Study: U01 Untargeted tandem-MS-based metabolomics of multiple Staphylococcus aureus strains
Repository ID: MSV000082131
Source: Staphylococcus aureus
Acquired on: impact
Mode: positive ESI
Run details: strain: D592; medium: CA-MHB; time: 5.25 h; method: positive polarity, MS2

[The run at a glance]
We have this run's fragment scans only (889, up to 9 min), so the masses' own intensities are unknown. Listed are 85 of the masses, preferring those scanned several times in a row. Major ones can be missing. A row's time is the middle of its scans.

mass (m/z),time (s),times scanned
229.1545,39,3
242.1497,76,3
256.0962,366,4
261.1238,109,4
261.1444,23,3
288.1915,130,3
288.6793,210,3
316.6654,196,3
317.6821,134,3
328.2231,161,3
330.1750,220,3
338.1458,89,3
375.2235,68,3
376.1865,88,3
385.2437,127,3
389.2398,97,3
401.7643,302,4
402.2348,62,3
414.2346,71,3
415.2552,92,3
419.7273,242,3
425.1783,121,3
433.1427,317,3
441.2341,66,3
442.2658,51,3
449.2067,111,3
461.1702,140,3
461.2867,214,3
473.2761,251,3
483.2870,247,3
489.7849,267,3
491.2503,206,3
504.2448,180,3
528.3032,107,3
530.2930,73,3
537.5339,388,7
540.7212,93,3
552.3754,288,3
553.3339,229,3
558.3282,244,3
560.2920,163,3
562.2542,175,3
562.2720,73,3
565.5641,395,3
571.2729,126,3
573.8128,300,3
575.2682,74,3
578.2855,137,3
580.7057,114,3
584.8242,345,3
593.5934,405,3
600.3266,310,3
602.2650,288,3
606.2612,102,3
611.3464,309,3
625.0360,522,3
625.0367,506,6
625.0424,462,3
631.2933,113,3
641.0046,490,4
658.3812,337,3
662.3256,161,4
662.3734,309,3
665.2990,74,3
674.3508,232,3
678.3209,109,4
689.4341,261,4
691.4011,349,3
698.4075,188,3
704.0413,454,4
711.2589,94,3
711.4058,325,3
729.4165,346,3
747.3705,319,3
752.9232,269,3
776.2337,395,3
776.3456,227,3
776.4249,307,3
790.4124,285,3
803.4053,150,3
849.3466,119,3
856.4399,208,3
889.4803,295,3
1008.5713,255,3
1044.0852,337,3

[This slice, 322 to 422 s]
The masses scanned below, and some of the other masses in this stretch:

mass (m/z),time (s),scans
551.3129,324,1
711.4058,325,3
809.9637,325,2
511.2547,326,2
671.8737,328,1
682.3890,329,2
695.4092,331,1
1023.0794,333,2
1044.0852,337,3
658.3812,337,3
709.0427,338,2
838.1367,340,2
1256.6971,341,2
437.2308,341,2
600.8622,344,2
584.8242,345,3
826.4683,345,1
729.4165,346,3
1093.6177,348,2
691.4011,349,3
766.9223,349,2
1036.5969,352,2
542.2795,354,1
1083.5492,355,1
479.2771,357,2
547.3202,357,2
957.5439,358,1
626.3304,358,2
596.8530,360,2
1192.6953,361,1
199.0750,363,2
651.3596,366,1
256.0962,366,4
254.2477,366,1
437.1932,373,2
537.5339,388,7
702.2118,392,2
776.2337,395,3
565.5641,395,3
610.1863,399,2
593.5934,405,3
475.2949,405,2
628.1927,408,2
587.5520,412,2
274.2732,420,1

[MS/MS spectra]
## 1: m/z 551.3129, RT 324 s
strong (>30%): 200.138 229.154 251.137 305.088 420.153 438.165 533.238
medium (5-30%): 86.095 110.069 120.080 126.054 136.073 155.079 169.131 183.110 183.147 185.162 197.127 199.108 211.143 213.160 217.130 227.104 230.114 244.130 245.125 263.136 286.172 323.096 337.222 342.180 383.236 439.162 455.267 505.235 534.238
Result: Fragments with one fitting formula: 86.095 C5H12N+. Commonly read as 86.095 (leucine or isoleucine immonium), though other structures fit. No confident formula. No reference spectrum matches.

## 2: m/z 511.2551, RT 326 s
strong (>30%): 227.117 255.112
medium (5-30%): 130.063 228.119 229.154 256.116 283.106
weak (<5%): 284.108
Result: C27H35N4O6+; most likely C27H34N4O6 as [M+H]+. No structure assigned.
Annotated peaks: 227.117 = C14H15N2O+ | 229.154 = C11H21N2O3+ | 255.112 = C15H15N2O2+ | 283.106 = C16H15N2O3+

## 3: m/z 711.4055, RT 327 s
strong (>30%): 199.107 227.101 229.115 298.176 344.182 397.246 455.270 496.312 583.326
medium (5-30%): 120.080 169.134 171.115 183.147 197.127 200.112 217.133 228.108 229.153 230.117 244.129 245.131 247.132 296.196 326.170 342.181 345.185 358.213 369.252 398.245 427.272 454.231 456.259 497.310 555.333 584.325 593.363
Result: Fragments with one fitting formula: 169.134 C9H17N2O+, 120.080 C8H10N+. No confident formula. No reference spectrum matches.

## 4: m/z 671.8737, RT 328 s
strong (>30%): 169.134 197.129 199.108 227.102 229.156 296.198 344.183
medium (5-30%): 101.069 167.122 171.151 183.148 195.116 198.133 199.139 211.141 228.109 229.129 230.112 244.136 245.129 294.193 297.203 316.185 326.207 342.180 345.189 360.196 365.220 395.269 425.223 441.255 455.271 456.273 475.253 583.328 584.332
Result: Fragments with one fitting formula: 169.134 C9H17N2O+, 101.069 C4H9N2O+. No confident formula. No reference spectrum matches.

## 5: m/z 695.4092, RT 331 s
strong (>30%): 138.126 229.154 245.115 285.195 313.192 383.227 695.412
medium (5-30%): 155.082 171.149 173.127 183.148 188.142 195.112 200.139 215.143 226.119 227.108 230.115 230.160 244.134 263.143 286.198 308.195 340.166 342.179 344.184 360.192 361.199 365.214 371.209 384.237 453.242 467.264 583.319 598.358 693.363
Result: Candidate ion formulas, none certain: C36H59N2O11+, score 0.09. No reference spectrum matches.

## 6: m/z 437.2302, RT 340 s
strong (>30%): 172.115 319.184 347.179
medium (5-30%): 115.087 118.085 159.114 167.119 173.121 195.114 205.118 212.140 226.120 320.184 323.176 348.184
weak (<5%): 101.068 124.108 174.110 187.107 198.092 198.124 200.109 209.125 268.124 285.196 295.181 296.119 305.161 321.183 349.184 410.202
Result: Fragments with one fitting formula: 118.085 C5H12NO2+, 115.087 C5H11N2O+. No confident formula. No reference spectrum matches.

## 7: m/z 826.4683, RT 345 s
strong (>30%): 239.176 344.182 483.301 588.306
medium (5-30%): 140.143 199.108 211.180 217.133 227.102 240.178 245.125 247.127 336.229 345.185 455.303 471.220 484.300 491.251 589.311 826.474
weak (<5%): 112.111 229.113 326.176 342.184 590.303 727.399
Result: C42H64N7O10+; most likely C42H63N7O10 as [M+H]+. No structure assigned. Class: Carboxylic acids and derivatives.
Annotated peaks: 140.143 = C9H18N+ | 199.108 = C9H15N2O3+ | 211.180 = C12H23N2O+ | 217.133 = C13H17N2O+ | 229.113 = C5H17N4O6+ | 239.176 = C13H23N2O2+ | 247.127 = C10H19N2O5+ | 727.399 = C37H55N6O9+ | 826.474 = precursor

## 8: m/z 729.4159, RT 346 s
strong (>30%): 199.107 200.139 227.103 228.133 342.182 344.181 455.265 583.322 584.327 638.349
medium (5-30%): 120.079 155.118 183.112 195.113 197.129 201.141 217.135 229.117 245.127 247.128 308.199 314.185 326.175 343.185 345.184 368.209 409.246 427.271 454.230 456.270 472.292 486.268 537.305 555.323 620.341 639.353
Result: Mass differences fit C3H9NO2 to 638.349. No confident formula. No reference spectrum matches.

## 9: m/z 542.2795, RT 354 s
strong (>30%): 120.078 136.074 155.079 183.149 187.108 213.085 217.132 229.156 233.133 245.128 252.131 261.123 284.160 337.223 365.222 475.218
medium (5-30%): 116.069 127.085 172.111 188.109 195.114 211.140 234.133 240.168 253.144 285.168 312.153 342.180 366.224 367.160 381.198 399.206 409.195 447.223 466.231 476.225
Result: Fragments with one fitting formula: 172.111 C12H14N+, 116.069 C5H10NO2+. No confident formula. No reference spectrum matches.

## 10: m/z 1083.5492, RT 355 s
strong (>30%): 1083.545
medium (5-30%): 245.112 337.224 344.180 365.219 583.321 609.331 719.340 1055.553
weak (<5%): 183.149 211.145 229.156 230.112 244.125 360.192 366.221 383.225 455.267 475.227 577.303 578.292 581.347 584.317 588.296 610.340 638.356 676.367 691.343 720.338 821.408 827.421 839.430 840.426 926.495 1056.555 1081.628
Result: Mass differences fit CO to 1055.553. No confident formula. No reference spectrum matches.

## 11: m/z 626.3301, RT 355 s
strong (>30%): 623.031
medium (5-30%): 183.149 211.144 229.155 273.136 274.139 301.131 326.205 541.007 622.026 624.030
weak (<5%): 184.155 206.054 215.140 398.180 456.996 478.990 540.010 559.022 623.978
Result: C31H44N7O7+; most likely C31H43N7O7 as [M+H]+. No structure assigned. Much of the strong signal is not assigned to this ion.

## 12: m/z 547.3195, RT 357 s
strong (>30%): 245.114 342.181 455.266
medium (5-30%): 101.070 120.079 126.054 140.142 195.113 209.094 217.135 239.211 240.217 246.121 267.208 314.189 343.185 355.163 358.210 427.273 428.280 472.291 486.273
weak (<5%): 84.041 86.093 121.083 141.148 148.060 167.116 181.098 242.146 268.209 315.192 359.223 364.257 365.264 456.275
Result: Fragments with one fitting formula: 140.142 C9H18N+, 101.070 C4H9N2O+. No confident formula. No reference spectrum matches.

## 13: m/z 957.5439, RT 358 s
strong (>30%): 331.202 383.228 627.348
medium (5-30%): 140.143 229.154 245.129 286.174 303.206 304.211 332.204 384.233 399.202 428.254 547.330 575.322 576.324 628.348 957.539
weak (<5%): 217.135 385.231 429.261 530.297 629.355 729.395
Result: C51H73N8O10+; most likely C51H72N8O10 as [M+H]+. No structure assigned.
Annotated peaks: 140.143 = C9H18N+ | 229.154 = C11H21N2O3+ | 303.206 = C18H27N2O2+ | 957.539 = precursor

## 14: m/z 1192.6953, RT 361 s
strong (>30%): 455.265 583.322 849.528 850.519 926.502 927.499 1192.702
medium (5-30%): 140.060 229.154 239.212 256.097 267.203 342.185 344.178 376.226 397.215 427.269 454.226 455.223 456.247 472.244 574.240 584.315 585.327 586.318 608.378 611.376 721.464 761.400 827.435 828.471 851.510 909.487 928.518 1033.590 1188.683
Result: Ion formula probably C60H94N11O14+.
Annotated peaks: 229.154 = C11H21N2O3+ | 239.212 = C14H27N2O+ | 1192.702 = precursor

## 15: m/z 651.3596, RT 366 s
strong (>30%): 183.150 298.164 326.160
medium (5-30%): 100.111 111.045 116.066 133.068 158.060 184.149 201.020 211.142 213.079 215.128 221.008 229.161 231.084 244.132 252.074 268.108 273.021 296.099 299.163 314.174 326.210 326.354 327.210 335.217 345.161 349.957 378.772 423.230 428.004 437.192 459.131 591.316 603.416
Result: Fragments with one fitting formula: 111.045 C6H7O2+, 100.111 C6H14N+. No confident formula. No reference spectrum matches.

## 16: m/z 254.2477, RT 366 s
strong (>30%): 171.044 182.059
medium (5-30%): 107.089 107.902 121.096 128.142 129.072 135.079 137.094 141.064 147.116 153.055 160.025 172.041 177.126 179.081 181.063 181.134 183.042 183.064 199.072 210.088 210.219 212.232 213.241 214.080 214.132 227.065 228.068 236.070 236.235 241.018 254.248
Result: Fragments with one fitting formula: 128.142 C8H18N+. No confident formula. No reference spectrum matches.

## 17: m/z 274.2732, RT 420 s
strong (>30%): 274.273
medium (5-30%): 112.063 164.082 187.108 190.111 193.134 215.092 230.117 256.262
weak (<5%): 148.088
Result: Ion formula probably C16H36NO2+.

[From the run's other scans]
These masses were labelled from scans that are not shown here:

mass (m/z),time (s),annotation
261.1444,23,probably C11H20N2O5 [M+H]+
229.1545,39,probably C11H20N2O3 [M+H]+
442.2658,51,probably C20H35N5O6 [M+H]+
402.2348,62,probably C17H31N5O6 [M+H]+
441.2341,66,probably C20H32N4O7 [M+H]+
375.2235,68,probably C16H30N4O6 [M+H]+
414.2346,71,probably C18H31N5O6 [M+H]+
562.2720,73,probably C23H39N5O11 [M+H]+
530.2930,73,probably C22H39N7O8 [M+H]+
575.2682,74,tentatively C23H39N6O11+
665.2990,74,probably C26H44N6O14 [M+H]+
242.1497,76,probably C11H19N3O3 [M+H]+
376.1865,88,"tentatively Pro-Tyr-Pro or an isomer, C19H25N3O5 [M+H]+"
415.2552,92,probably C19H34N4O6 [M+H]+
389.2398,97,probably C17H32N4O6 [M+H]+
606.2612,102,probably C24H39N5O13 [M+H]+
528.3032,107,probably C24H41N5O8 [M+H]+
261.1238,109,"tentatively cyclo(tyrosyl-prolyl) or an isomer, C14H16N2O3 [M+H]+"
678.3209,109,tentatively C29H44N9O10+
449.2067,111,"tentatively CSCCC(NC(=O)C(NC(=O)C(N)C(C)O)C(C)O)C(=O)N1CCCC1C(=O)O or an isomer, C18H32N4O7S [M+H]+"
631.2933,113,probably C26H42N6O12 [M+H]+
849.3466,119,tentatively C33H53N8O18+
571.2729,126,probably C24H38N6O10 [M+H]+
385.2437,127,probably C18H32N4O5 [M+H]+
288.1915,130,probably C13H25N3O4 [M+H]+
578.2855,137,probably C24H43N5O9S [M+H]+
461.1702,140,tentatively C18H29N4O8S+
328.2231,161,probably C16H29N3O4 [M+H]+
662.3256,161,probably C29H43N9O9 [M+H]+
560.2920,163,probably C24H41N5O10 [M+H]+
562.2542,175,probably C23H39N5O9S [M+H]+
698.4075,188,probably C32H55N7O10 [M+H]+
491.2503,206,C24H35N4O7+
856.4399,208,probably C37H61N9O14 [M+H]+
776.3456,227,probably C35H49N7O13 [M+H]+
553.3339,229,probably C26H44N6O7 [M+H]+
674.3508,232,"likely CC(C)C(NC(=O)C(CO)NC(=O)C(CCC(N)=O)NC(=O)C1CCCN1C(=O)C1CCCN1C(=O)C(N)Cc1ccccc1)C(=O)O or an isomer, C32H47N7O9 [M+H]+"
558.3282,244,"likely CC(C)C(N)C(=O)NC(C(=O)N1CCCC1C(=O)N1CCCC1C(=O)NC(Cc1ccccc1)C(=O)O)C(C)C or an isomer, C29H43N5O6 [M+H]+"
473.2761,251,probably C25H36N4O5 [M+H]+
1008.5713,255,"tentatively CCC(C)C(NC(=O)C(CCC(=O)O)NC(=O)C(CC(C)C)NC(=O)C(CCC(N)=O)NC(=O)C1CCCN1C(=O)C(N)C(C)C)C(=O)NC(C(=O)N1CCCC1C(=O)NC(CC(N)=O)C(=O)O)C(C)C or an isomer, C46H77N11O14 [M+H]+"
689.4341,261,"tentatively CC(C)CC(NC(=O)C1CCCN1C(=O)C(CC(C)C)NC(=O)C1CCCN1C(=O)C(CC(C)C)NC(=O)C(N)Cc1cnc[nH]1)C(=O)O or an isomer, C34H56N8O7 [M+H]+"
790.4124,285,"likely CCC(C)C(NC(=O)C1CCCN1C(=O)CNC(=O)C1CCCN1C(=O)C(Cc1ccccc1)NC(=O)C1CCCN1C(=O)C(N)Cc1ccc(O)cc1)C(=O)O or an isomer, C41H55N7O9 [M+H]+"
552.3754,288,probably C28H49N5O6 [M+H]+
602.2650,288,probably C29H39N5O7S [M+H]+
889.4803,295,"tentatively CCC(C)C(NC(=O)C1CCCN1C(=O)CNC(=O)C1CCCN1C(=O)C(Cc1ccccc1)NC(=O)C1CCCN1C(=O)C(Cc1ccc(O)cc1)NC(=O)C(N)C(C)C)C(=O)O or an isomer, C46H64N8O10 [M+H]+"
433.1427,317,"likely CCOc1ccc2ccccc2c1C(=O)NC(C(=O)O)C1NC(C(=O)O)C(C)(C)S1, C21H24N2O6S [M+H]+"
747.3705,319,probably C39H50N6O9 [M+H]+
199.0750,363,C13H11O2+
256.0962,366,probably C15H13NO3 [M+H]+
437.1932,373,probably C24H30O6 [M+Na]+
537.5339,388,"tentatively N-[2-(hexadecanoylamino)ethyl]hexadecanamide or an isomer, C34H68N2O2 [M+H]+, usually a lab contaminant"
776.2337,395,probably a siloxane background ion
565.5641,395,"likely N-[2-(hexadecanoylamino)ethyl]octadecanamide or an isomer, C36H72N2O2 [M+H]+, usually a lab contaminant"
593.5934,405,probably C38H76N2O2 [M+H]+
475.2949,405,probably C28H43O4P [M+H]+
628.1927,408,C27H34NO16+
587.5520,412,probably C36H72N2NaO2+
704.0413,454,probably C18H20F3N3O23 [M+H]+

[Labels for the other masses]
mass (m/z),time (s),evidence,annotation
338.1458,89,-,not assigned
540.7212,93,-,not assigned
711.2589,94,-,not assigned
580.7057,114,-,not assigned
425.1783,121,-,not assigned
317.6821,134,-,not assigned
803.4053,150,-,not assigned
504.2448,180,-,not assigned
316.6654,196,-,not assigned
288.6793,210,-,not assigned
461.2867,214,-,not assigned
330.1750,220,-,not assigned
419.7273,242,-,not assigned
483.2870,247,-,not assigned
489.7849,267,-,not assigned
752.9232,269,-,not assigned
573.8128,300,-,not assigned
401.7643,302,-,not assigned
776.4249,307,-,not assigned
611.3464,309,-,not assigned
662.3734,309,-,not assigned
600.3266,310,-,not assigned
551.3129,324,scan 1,not assigned
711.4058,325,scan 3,not assigned
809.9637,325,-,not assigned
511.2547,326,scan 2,probably C27H34N4O6 [M+H]+
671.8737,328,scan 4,not assigned
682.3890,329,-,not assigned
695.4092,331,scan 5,not assigned
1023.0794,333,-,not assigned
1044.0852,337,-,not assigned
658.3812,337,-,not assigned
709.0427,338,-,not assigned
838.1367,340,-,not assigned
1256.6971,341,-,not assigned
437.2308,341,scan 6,not assigned
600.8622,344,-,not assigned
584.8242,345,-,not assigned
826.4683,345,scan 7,probably C42H63N7O10 [M+H]+
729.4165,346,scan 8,not assigned
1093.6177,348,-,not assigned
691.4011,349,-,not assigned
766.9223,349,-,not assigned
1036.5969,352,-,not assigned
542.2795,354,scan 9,not assigned
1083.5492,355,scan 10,not assigned
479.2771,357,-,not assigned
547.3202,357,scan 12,not assigned
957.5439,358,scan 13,probably C51H72N8O10 [M+H]+
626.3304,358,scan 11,probably C31H43N7O7 [M+H]+ (the spectrum may be mixed)
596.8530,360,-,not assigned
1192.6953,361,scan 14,tentatively C60H94N11O14+
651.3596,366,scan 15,not assigned
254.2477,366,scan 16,not assigned
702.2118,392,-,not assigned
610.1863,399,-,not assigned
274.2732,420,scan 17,tentatively C16H36NO2+
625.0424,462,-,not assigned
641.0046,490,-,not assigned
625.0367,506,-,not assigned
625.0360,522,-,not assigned